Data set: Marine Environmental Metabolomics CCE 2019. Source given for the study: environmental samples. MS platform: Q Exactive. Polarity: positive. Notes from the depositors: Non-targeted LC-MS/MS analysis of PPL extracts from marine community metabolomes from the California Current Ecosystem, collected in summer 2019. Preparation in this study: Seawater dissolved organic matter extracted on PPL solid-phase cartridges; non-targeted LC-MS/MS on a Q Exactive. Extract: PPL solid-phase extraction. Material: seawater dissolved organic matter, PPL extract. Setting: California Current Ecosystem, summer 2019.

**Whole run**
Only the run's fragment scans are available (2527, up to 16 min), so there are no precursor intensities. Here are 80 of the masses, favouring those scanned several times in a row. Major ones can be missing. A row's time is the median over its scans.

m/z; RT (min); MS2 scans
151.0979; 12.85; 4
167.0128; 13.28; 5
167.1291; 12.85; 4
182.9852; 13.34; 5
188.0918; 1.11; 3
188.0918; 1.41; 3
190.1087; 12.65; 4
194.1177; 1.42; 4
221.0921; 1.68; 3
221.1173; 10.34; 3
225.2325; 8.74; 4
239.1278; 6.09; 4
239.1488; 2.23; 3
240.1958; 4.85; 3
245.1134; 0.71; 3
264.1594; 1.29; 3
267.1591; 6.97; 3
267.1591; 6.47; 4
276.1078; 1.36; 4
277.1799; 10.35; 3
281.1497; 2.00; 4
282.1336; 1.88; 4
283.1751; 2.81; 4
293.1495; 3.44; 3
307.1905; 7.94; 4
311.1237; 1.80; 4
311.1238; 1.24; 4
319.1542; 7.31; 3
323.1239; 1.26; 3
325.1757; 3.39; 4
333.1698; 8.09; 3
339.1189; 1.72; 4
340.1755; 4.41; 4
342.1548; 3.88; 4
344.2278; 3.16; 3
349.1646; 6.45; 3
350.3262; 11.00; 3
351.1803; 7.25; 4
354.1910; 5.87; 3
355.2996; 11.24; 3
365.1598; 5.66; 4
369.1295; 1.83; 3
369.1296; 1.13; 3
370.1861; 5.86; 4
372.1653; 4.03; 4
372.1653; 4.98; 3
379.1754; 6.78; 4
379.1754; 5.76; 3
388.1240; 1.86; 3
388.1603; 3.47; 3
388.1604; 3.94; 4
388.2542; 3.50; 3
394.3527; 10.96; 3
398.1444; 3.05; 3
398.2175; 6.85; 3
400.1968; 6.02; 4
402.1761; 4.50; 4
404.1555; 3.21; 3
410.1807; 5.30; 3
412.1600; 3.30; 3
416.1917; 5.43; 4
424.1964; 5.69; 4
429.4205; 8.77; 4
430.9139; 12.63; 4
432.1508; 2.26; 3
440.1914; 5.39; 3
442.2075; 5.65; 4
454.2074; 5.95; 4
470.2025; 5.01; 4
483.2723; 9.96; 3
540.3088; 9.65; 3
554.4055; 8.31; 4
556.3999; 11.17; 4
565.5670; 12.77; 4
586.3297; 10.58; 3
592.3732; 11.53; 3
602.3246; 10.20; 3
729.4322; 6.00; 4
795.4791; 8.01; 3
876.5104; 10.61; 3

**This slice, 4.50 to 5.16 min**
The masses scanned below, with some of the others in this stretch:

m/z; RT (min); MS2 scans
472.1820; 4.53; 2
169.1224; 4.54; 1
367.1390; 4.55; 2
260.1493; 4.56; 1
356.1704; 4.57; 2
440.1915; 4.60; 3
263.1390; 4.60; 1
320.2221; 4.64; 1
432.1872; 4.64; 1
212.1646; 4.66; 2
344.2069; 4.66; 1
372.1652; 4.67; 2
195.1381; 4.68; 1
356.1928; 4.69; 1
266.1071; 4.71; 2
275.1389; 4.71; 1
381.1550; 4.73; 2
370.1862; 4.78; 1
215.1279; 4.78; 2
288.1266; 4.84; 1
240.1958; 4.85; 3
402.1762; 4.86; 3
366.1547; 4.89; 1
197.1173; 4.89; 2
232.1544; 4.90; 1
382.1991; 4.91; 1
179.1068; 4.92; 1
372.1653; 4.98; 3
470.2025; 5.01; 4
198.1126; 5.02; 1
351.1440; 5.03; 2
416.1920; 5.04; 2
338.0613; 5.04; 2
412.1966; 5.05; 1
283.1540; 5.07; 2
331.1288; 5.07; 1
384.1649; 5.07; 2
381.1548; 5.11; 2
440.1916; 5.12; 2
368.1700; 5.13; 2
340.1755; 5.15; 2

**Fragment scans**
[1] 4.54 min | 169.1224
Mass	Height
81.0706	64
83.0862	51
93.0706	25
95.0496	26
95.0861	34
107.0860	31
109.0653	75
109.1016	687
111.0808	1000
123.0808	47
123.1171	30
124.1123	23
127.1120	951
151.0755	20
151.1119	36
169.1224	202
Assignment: Ion formula C10H17O2+; adduct and structure open. Estimated probability 1.00.
Assigned peaks:
  169.1224 C10H17O2+ (precursor)
  127.1120 C8H15O+ loss of C2H2O
  123.0808 C8H11O+ loss of C2H6O
  111.0808 C7H11O+ loss of C3H6O
  109.1016 C8H13+ loss of C2H4O2
  109.0653 C7H9O+ loss of C3H8O
  83.0862 C6H11+ loss of C4H6O2
  81.0706 C6H9+ loss of C4H8O2

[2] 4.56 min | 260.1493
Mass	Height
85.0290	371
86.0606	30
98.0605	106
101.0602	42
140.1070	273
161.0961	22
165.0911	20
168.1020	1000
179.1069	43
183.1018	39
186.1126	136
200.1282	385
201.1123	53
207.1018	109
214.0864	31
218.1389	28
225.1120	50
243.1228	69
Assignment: Ion formula C12H22NO5+; adduct and structure open. Estimated probability 1.00.
Assigned peaks:
  243.1228 C12H19O5+ loss of NH3
  225.1120 C12H17O4+ loss of H2O + NH3
  207.1018 C12H15O3+ loss of 2 H2O + NH3
  201.1123 C10H17O4+ loss of C2H5NO
  200.1282 C10H18NO3+ loss of C2H4O2
  186.1126 C9H16NO3+ loss of C3H6O2
  179.1069 C11H15O2+
  168.1020 C9H14NO2+ loss of C3H8O3
  140.1070 C8H14NO+ loss of C4H8O4
  101.0602 C5H9O2+ loss of C7H13NO3
  98.0605 C5H8NO+ loss of C7H14O4
  85.0290 C4H5O2+ loss of C8H17NO3

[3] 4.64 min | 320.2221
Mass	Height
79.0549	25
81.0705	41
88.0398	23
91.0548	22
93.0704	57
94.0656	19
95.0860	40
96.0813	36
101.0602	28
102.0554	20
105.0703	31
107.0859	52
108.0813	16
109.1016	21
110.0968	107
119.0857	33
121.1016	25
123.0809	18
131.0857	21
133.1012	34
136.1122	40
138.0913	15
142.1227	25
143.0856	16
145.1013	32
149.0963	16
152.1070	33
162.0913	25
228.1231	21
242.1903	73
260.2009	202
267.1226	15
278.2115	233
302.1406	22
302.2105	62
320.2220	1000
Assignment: Ion formula C19H30NO3+; adduct and structure open. Estimated probability 1.00.
Assigned peaks:
  320.2220 C19H30NO3+ (precursor)
  278.2115 C17H28NO2+ loss of C2H2O
  260.2009 C17H26NO+ loss of C2H4O2
  242.1903 C17H24N+ loss of C2H6O3
  162.0913 C10H12NO+ loss of C9H18O2
  152.1070 C9H14NO+ loss of C10H16O2
  149.0963 C10H13O+ loss of C9H17NO2
  143.0856 C11H11+ loss of C8H19NO3
  142.1227 C8H16NO+ loss of C11H14O2
  138.0913 C8H12NO+ loss of C11H18O2
  136.1122 C9H14N+ loss of C10H16O3
  131.0857 C10H11+ loss of C9H19NO3
  123.0809 C8H11O+ loss of C11H19NO2
  119.0857 C9H11+
  110.0968 C7H12N+
  109.1016 C8H13+
  108.0813 C7H10N+
  107.0859 C8H11+
  105.0703 C8H9+
  102.0554 C4H8NO2+
  101.0602 C5H9O2+
  96.0813 C6H10N+
  95.0860 C7H11+
  94.0656 C6H8N+
  93.0704 C7H9+
  91.0548 C7H7+
  88.0398 C3H6NO2+
  81.0705 C6H9+
  79.0549 C6H7+

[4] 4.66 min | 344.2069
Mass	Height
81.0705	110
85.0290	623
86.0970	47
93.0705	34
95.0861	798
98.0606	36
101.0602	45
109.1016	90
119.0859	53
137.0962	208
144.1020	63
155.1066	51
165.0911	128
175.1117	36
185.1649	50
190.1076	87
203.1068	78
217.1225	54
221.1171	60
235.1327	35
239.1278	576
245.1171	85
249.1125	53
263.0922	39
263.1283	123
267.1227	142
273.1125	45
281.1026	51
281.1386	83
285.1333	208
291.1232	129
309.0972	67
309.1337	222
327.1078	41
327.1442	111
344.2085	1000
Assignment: Fragments are those of a acylcarnitine. Mass fits CAR 10:2;O2, C17H29NO6, as [M+H]+. Only the carbons, unsaturation and extra oxygens of the chain are known.
Assigned peaks:
  344.2085 C17H30NO6+ (precursor)
  285.1333 C14H21O6+ loss of C3H9N
  281.1386 C15H21O5+
  267.1227 C14H19O5+
  263.1283 C15H19O4+
  249.1125 C14H17O4+
  245.1171 C15H17O3+
  239.1278 C13H19O4+ loss of C4H11NO2
  235.1327 C14H19O3+
  217.1225 C14H17O2+
  190.1076 C8H16NO4+ loss of C9H14O2
  175.1117 C12H15O+
  165.0911 C10H13O2+ loss of C7H17NO4
  155.1066 C9H15O2+ loss of C8H15NO4
  144.1020 C7H14NO2+
  137.0962 C9H13O+
  119.0859 C9H11+
  109.1016 C8H13+
  101.0602 C5H9O2+
  98.0606 C5H8NO+
  95.0861 C7H11+
  93.0705 C7H9+
  86.0970 C5H12N+
  85.0290 C4H5O2+
  81.0705 C6H9+

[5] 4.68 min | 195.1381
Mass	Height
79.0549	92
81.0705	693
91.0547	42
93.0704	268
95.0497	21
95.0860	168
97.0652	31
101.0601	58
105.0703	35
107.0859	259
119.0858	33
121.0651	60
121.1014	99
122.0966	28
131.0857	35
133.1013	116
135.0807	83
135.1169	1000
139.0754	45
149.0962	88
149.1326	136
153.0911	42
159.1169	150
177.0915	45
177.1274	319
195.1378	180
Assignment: Ion formula C12H19O2+; adduct and structure open. Estimated probability 1.00.
Assigned peaks:
  195.1378 C12H19O2+ (precursor)
  177.1274 C12H17O+ loss of H2O
  159.1169 C12H15+ loss of 2 H2O
  153.0911 C9H13O2+ loss of C3H6
  149.1326 C11H17+ loss of CH2O2
  149.0962 C10H13O+ loss of C2H6O
  139.0754 C8H11O2+ loss of C4H8
  135.1169 C10H15+ loss of C2H4O2
  135.0807 C9H11O+ loss of C3H8O
  121.0651 C8H9O+ loss of C4H10O
  107.0859 C8H11+ loss of C4H8O2
  101.0601 C5H9O2+ loss of C7H10
  95.0860 C7H11+ loss of C5H8O2
  93.0704 C7H9+ loss of C5H10O2
  91.0547 C7H7+ loss of C5H12O2
  81.0705 C6H9+ loss of C6H10O2
  79.0549 C6H7+ loss of C6H12O2

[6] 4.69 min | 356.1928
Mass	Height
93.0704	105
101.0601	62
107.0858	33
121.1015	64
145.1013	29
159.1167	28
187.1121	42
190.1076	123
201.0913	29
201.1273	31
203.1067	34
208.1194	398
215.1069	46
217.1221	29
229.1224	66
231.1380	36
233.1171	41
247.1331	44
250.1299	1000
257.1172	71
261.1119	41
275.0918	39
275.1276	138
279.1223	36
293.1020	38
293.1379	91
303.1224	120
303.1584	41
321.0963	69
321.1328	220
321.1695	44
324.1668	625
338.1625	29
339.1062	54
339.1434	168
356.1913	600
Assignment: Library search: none. No formula scored well. Neutral losses: CH4O to 324.1668. By mass alone: 101.0601 C5H9O2+, 93.0704 C7H9+.

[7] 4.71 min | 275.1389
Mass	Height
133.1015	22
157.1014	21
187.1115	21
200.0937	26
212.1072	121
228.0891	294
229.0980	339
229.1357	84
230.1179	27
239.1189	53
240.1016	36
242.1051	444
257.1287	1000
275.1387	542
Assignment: Likely formula C15H18N2O3 ([M+H]+, ion C15H19N2O3+). Estimated probability 0.93.
Assigned peaks:
  275.1387 C15H19N2O3+ (precursor)
  257.1287 C15H17N2O2+ loss of H2O
  242.1051 C14H14N2O2+•
  239.1189 C15H15N2O+ loss of 2 H2O
  229.0980 C13H13N2O2+ loss of C2H6O
  228.0891 C13H12N2O2+•
  212.1072 C14H14NO+ loss of CH5NO2

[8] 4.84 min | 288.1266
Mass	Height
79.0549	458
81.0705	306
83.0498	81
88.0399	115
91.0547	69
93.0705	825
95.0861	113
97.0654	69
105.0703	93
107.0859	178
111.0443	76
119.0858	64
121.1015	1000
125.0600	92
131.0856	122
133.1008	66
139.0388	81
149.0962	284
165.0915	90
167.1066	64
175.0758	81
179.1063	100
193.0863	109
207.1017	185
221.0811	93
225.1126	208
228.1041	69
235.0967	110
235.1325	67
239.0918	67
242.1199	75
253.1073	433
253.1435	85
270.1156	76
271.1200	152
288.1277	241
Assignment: Likely formula C13H21NO4S ([M+H]+, ion C13H22NO4S+). Estimated probability 0.92.
Assigned peaks:
  288.1277 C13H22NO4S+ (precursor)
  270.1156 C13H20NO3S+ loss of H2O
  225.1126 C12H17O4+ loss of CH5NS
  207.1017 C12H15O3+
  193.0863 C11H13O3+
  179.1063 C11H15O2+ loss of C2H7NO2S
  175.0758 C11H11O2+
  167.1066 C10H15O2+ loss of C3H7NO2S
  165.0915 C10H13O2+ loss of C3H9NO2S
  149.0962 C10H13O+ loss of C3H9NO3S
  139.0388 C7H7O3+ loss of C6H15NOS
  131.0856 C10H11+
  125.0600 C7H9O2+ loss of C6H13NO2S
  119.0858 C9H11+ loss of C4H11NO4S
  111.0443 C6H7O2+ loss of C7H15NO2S
  107.0859 C8H11+ loss of C5H11NO4S
  105.0703 C8H9+ loss of C5H13NO4S
  97.0654 C6H9O+ loss of C7H13NO3S
  95.0861 C7H11+ loss of C6H11NO4S
  93.0705 C7H9+ loss of C6H13NO4S
  91.0547 C7H7+ loss of C6H15NO4S
  88.0399 C3H6NO2+
  83.0498 C5H7O+
  81.0705 C6H9+
  79.0549 C6H7+

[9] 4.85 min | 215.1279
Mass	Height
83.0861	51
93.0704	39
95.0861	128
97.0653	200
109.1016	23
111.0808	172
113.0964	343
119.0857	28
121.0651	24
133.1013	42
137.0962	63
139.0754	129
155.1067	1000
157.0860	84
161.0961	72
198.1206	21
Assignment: Ion formula C11H19O4+; adduct and structure open. Estimated probability 1.00. Likely class: Keto acids and derivatives.
Assigned peaks:
  161.0961 C11H13O+ loss of 3 H2O
  157.0860 C8H13O3+ loss of C3H6O
  155.1067 C9H15O2+ loss of C2H4O2
  139.0754 C8H11O2+ loss of C3H8O2
  137.0962 C9H13O+ loss of C2H6O3
  113.0964 C7H13O+ loss of C4H6O3
  111.0808 C7H11O+ loss of C4H8O3
  97.0653 C6H9O+ loss of C5H10O3
  95.0861 C7H11+ loss of C4H8O4
  83.0861 C6H11+ loss of C5H8O4

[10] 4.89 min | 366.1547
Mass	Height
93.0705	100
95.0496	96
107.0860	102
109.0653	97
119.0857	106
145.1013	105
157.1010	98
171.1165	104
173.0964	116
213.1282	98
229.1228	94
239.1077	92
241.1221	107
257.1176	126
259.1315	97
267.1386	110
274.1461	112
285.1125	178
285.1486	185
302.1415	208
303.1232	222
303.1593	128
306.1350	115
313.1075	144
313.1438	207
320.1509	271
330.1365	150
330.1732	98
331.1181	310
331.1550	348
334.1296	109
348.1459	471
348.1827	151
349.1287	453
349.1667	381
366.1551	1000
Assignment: Ion formula C18H24NO7+; adduct and structure open. Estimated probability 1.00.
Assigned peaks:
  366.1551 C18H24NO7+ (precursor)
  349.1287 C18H21O7+ loss of NH3
  348.1459 C18H22NO6+ loss of H2O
  334.1296 C17H20NO6+ loss of CH4O
  331.1181 C18H19O6+ loss of H2O + NH3
  320.1509 C17H22NO5+ loss of CH2O2
  313.1075 C18H17O5+ loss of 2 H2O + NH3
  306.1350 C16H20NO5+ loss of C2H4O2
  303.1232 C17H19O5+ loss of CH5NO2
  285.1125 C17H17O4+
  257.1176 C16H17O3+ loss of C2H7NO4
  241.1221 C16H17O2+ loss of C2H7NO5
  239.1077 C16H15O2+
  229.1228 C15H17O2+ loss of C3H7NO5
  213.1282 C15H17O+ loss of C3H7NO6
  173.0964 C12H13O+ loss of C6H11NO6
  171.1165 C13H15+ loss of C5H9NO7
  157.1010 C12H13+
  119.0857 C9H11+
  109.0653 C7H9O+
  107.0860 C8H11+
  95.0496 C6H7O+
  93.0705 C7H9+

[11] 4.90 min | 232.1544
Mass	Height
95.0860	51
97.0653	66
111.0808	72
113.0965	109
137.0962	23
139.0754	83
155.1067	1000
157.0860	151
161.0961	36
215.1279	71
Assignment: Ion formula C11H22NO4+; adduct and structure open. Estimated probability 1.00.
Assigned peaks:
  215.1279 C11H19O4+ loss of NH3
  157.0860 C8H13O3+ loss of C3H9NO
  155.1067 C9H15O2+ loss of C2H7NO2
  139.0754 C8H11O2+
  113.0965 C7H13O+ loss of C4H9NO3
  111.0808 C7H11O+ loss of C4H11NO3
  97.0653 C6H9O+ loss of C5H13NO3
  95.0860 C7H11+ loss of C4H11NO4

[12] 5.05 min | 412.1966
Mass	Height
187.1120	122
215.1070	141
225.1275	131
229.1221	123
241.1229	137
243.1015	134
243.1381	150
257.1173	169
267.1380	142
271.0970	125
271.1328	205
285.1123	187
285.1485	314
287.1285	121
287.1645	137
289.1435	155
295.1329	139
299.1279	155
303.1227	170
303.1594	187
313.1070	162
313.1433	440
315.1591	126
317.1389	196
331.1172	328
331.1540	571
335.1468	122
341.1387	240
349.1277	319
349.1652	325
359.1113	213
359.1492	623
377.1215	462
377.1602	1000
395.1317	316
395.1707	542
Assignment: Likely formula C20H26O8 ([M+NH4]+, ion C20H30NO8+). Estimated probability 0.94.
Assigned peaks:
  395.1707 C20H27O8+ loss of NH3
  377.1602 C20H25O7+ loss of H2O + NH3
  359.1492 C20H23O6+ loss of 2 H2O + NH3
  349.1652 C19H25O6+ loss of CH5NO2
  341.1387 C20H21O5+
  331.1540 C19H23O5+
  317.1389 C18H21O5+
  315.1591 C19H23O4+
  313.1433 C19H21O4+
  313.1070 C18H17O5+
  303.1594 C18H23O4+ loss of C2H7NO4
  303.1227 C17H19O5+
  299.1279 C18H19O4+
  295.1329 C19H19O3+
  289.1435 C17H21O4+ loss of C3H9NO4
  287.1645 C18H23O3+ loss of C2H7NO5
  287.1285 C17H19O4+
  285.1485 C18H21O3+
  285.1123 C17H17O4+
  271.1328 C17H19O3+
  267.1380 C18H19O2+
  243.1381 C16H19O2+ loss of C4H11NO6
  229.1221 C15H17O2+ loss of C5H13NO6
  225.1275 C16H17O+
  215.1070 C14H15O2+ loss of C6H15NO6
  187.1120 C13H15O+

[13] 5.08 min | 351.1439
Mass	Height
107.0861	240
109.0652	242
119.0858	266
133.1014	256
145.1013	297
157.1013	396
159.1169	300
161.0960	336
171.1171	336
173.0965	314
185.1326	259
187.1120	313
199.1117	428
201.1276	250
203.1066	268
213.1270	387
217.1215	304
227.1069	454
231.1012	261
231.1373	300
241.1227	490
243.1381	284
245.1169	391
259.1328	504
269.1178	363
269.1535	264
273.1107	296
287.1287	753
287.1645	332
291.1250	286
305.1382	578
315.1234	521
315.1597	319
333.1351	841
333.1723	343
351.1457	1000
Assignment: Ion formula C18H23O7+; adduct and structure open. Estimated probability 1.00.
Assigned peaks:
  351.1457 C18H23O7+ (precursor)
  333.1351 C18H21O6+ loss of H2O
  315.1234 C18H19O5+ loss of 2 H2O
  305.1382 C17H21O5+ loss of CH2O2
  287.1287 C17H19O4+ loss of CH2O2 + H2O
  269.1178 C17H17O3+
  259.1328 C16H19O3+ loss of C2H4O4
  243.1381 C16H19O2+ loss of C2H4O5
  241.1227 C16H17O2+ loss of C2H6O5
  231.1012 C14H15O3+ loss of C4H8O4
  227.1069 C15H15O2+ loss of C3H8O5
  213.1270 C15H17O+ loss of C3H6O6
  203.1066 C13H15O2+ loss of C5H8O5
  201.1276 C14H17O+ loss of C4H6O6
  199.1117 C14H15O+ loss of C4H8O6
  187.1120 C13H15O+ loss of C5H8O6
  185.1326 C14H17+ loss of C4H6O7
  173.0965 C12H13O+ loss of C6H10O6
  171.1171 C13H15+ loss of C5H8O7
  161.0960 C11H13O+ loss of C7H10O6
  159.1169 C12H15+ loss of C6H8O7
  157.1013 C12H13+ loss of C6H10O7
  119.0858 C9H11+
  109.0652 C7H9O+
  107.0861 C8H11+

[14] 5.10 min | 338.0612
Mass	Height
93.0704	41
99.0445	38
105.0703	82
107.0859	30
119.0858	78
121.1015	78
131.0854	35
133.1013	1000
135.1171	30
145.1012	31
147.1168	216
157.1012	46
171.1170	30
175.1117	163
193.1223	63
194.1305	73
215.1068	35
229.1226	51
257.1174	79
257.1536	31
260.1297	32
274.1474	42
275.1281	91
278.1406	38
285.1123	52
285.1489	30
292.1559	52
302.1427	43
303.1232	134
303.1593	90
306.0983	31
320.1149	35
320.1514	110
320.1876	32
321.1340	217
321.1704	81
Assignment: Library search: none. Candidate ion formulas, none certain: C16H17ClNO3S+, score 0.12. By mass alone: 119.0858 C9H11+, 105.0703 C8H9+.

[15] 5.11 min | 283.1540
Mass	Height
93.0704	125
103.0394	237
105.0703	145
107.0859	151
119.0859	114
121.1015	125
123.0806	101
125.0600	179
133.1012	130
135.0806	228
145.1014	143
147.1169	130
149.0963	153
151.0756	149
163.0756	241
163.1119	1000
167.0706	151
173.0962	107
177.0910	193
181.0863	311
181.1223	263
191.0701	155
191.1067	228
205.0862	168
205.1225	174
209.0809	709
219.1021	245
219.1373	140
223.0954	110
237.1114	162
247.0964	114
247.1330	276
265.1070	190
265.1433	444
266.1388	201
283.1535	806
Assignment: Likely formula C15H22O5 ([M+H]+, ion C15H23O5+). Estimated probability 0.95.
Assigned peaks:
  283.1535 C15H23O5+ (precursor)
  265.1433 C15H21O4+ loss of H2O
  247.1330 C15H19O3+ loss of 2 H2O
  219.1021 C13H15O3+
  209.0809 C11H13O4+ loss of C4H10O
  205.1225 C13H17O2+ loss of C2H6O3
  205.0862 C12H13O3+
  191.1067 C12H15O2+ loss of C3H8O3
  181.1223 C11H17O2+ loss of C4H6O3
  181.0863 C10H13O3+ loss of C5H10O2
  177.0910 C11H13O2+ loss of C4H10O3
  173.0962 C12H13O+
  167.0706 C9H11O3+ loss of C6H12O2
  163.1119 C11H15O+ loss of C4H8O4
  163.0756 C10H11O2+ loss of C5H12O3
  151.0756 C9H11O2+ loss of C6H12O3
  149.0963 C10H13O+ loss of C5H10O4
  147.1169 C11H15+ loss of C4H8O5
  135.0806 C9H11O+ loss of C6H12O4
  125.0600 C7H9O2+ loss of C8H14O3
  123.0806 C8H11O+ loss of C7H12O4
  119.0859 C9H11+ loss of C6H12O5
  107.0859 C8H11+ loss of C7H12O5
  105.0703 C8H9+ loss of C7H14O5
  103.0394 C4H7O3+ loss of C11H16O2
  93.0704 C7H9+ loss of C8H14O5
Candidates for C15H22O5 [M+H]+, with the chance of each:
  artemisinin, CC1CCC2C(C)C(=O)OC3OC4(C)CCC1C32OO4: 0.25
  CC1CCC2C(C)C(=O)OC23C2OOC(C)(CCC13)O2: 0.09
  CC1CCC23OOC(C)(O2)C2OC3(C1)C(C)C(=O)C2C: 0.06
  Pleurospiroketal E, CC1=C2CCC(C)(O)C(O)C2OC12OC(C)(C)CC2=O: 0.06
  something else: 0.54

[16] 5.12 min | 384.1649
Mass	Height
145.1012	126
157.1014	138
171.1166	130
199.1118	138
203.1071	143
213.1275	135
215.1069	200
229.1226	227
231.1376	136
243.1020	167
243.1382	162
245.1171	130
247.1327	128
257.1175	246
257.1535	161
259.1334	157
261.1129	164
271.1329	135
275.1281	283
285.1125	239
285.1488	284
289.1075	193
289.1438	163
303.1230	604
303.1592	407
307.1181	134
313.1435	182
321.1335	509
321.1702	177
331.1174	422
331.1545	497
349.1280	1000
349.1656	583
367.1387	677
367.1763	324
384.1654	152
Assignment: Likely formula C18H22O8 ([M+NH4]+, ion C18H26NO8+). Estimated probability 0.98.
Assigned peaks:
  384.1654 C18H26NO8+ (precursor)
  367.1387 C18H23O8+ loss of NH3
  349.1280 C18H21O7+ loss of H2O + NH3
  331.1174 C18H19O6+ loss of 2 H2O + NH3
  321.1335 C17H21O6+ loss of CH5NO2
  307.1181 C16H19O6+ loss of C2H7NO2
  303.1230 C17H19O5+
  289.1438 C17H21O4+ loss of CH5NO4
  289.1075 C16H17O5+
  285.1125 C17H17O4+
  275.1281 C16H19O4+ loss of C2H7NO4
  271.1329 C17H19O3+
  261.1129 C15H17O4+ loss of C3H9NO4
  259.1334 C16H19O3+ loss of C2H7NO5
  257.1535 C17H21O2+ loss of CH5NO6
  257.1175 C16H17O3+
  247.1327 C15H19O3+ loss of C3H7NO5
  245.1171 C15H17O3+ loss of C3H9NO5
  243.1382 C16H19O2+ loss of C2H7NO6
  243.1020 C15H15O3+
  231.1376 C15H19O2+ loss of C3H7NO6
  229.1226 C15H17O2+ loss of C3H9NO6
  215.1069 C14H15O2+ loss of C4H11NO6
  213.1275 C15H17O+ loss of C3H9NO7
  203.1071 C13H15O2+ loss of C5H11NO6
  199.1118 C14H15O+ loss of C4H11NO7
  171.1166 C13H15+
  157.1014 C12H13+

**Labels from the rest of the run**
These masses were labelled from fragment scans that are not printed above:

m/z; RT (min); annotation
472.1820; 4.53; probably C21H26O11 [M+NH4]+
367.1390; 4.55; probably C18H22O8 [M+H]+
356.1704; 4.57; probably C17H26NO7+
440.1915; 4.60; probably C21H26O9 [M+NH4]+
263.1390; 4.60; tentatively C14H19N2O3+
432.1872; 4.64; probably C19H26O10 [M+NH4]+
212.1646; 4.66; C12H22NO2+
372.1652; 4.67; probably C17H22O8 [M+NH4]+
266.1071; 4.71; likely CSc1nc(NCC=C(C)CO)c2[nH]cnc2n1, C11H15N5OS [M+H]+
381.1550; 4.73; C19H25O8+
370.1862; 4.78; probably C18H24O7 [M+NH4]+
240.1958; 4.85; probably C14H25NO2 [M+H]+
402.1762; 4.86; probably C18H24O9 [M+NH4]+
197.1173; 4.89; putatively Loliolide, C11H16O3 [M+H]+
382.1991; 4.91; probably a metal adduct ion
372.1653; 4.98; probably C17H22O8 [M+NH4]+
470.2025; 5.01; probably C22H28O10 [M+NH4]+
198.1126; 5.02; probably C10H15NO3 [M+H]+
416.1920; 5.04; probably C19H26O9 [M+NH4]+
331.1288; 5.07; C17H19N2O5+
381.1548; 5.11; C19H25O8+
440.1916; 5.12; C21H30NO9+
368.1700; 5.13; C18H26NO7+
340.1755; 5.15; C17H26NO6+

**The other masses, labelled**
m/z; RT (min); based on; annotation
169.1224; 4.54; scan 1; C10H17O2+
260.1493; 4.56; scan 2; C12H22NO5+
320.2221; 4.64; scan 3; C19H30NO3+
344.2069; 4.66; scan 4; CAR 10:2;O2, C17H29NO6 [M+H]+
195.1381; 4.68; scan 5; C12H19O2+
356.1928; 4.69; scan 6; not assigned
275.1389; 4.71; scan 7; probably C15H18N2O3 [M+H]+
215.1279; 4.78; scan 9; C11H19O4+
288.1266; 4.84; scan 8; probably C13H21NO4S [M+H]+
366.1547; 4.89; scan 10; C18H24NO7+
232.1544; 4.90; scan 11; C11H22NO4+
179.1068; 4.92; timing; probably [M+H-H2O]+ of the molecule that gives 197.1173 (putatively Loliolide)
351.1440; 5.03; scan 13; C18H23O7+
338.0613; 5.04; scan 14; not assigned
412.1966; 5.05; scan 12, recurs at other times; probably C20H26O8 [M+NH4]+ (perhaps background, or a peak's tail)
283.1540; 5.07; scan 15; probably C15H22O5 [M+H]+
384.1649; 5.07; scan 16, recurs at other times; probably C18H22O8 [M+NH4]+ (perhaps background, or a peak's tail)

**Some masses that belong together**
- At 4.89 min, 2 masses probably come from one molecule, putatively Loliolide (C11H16O3): 197.1173 [M+H]+ and 179.1068 [M+H-H2O]+.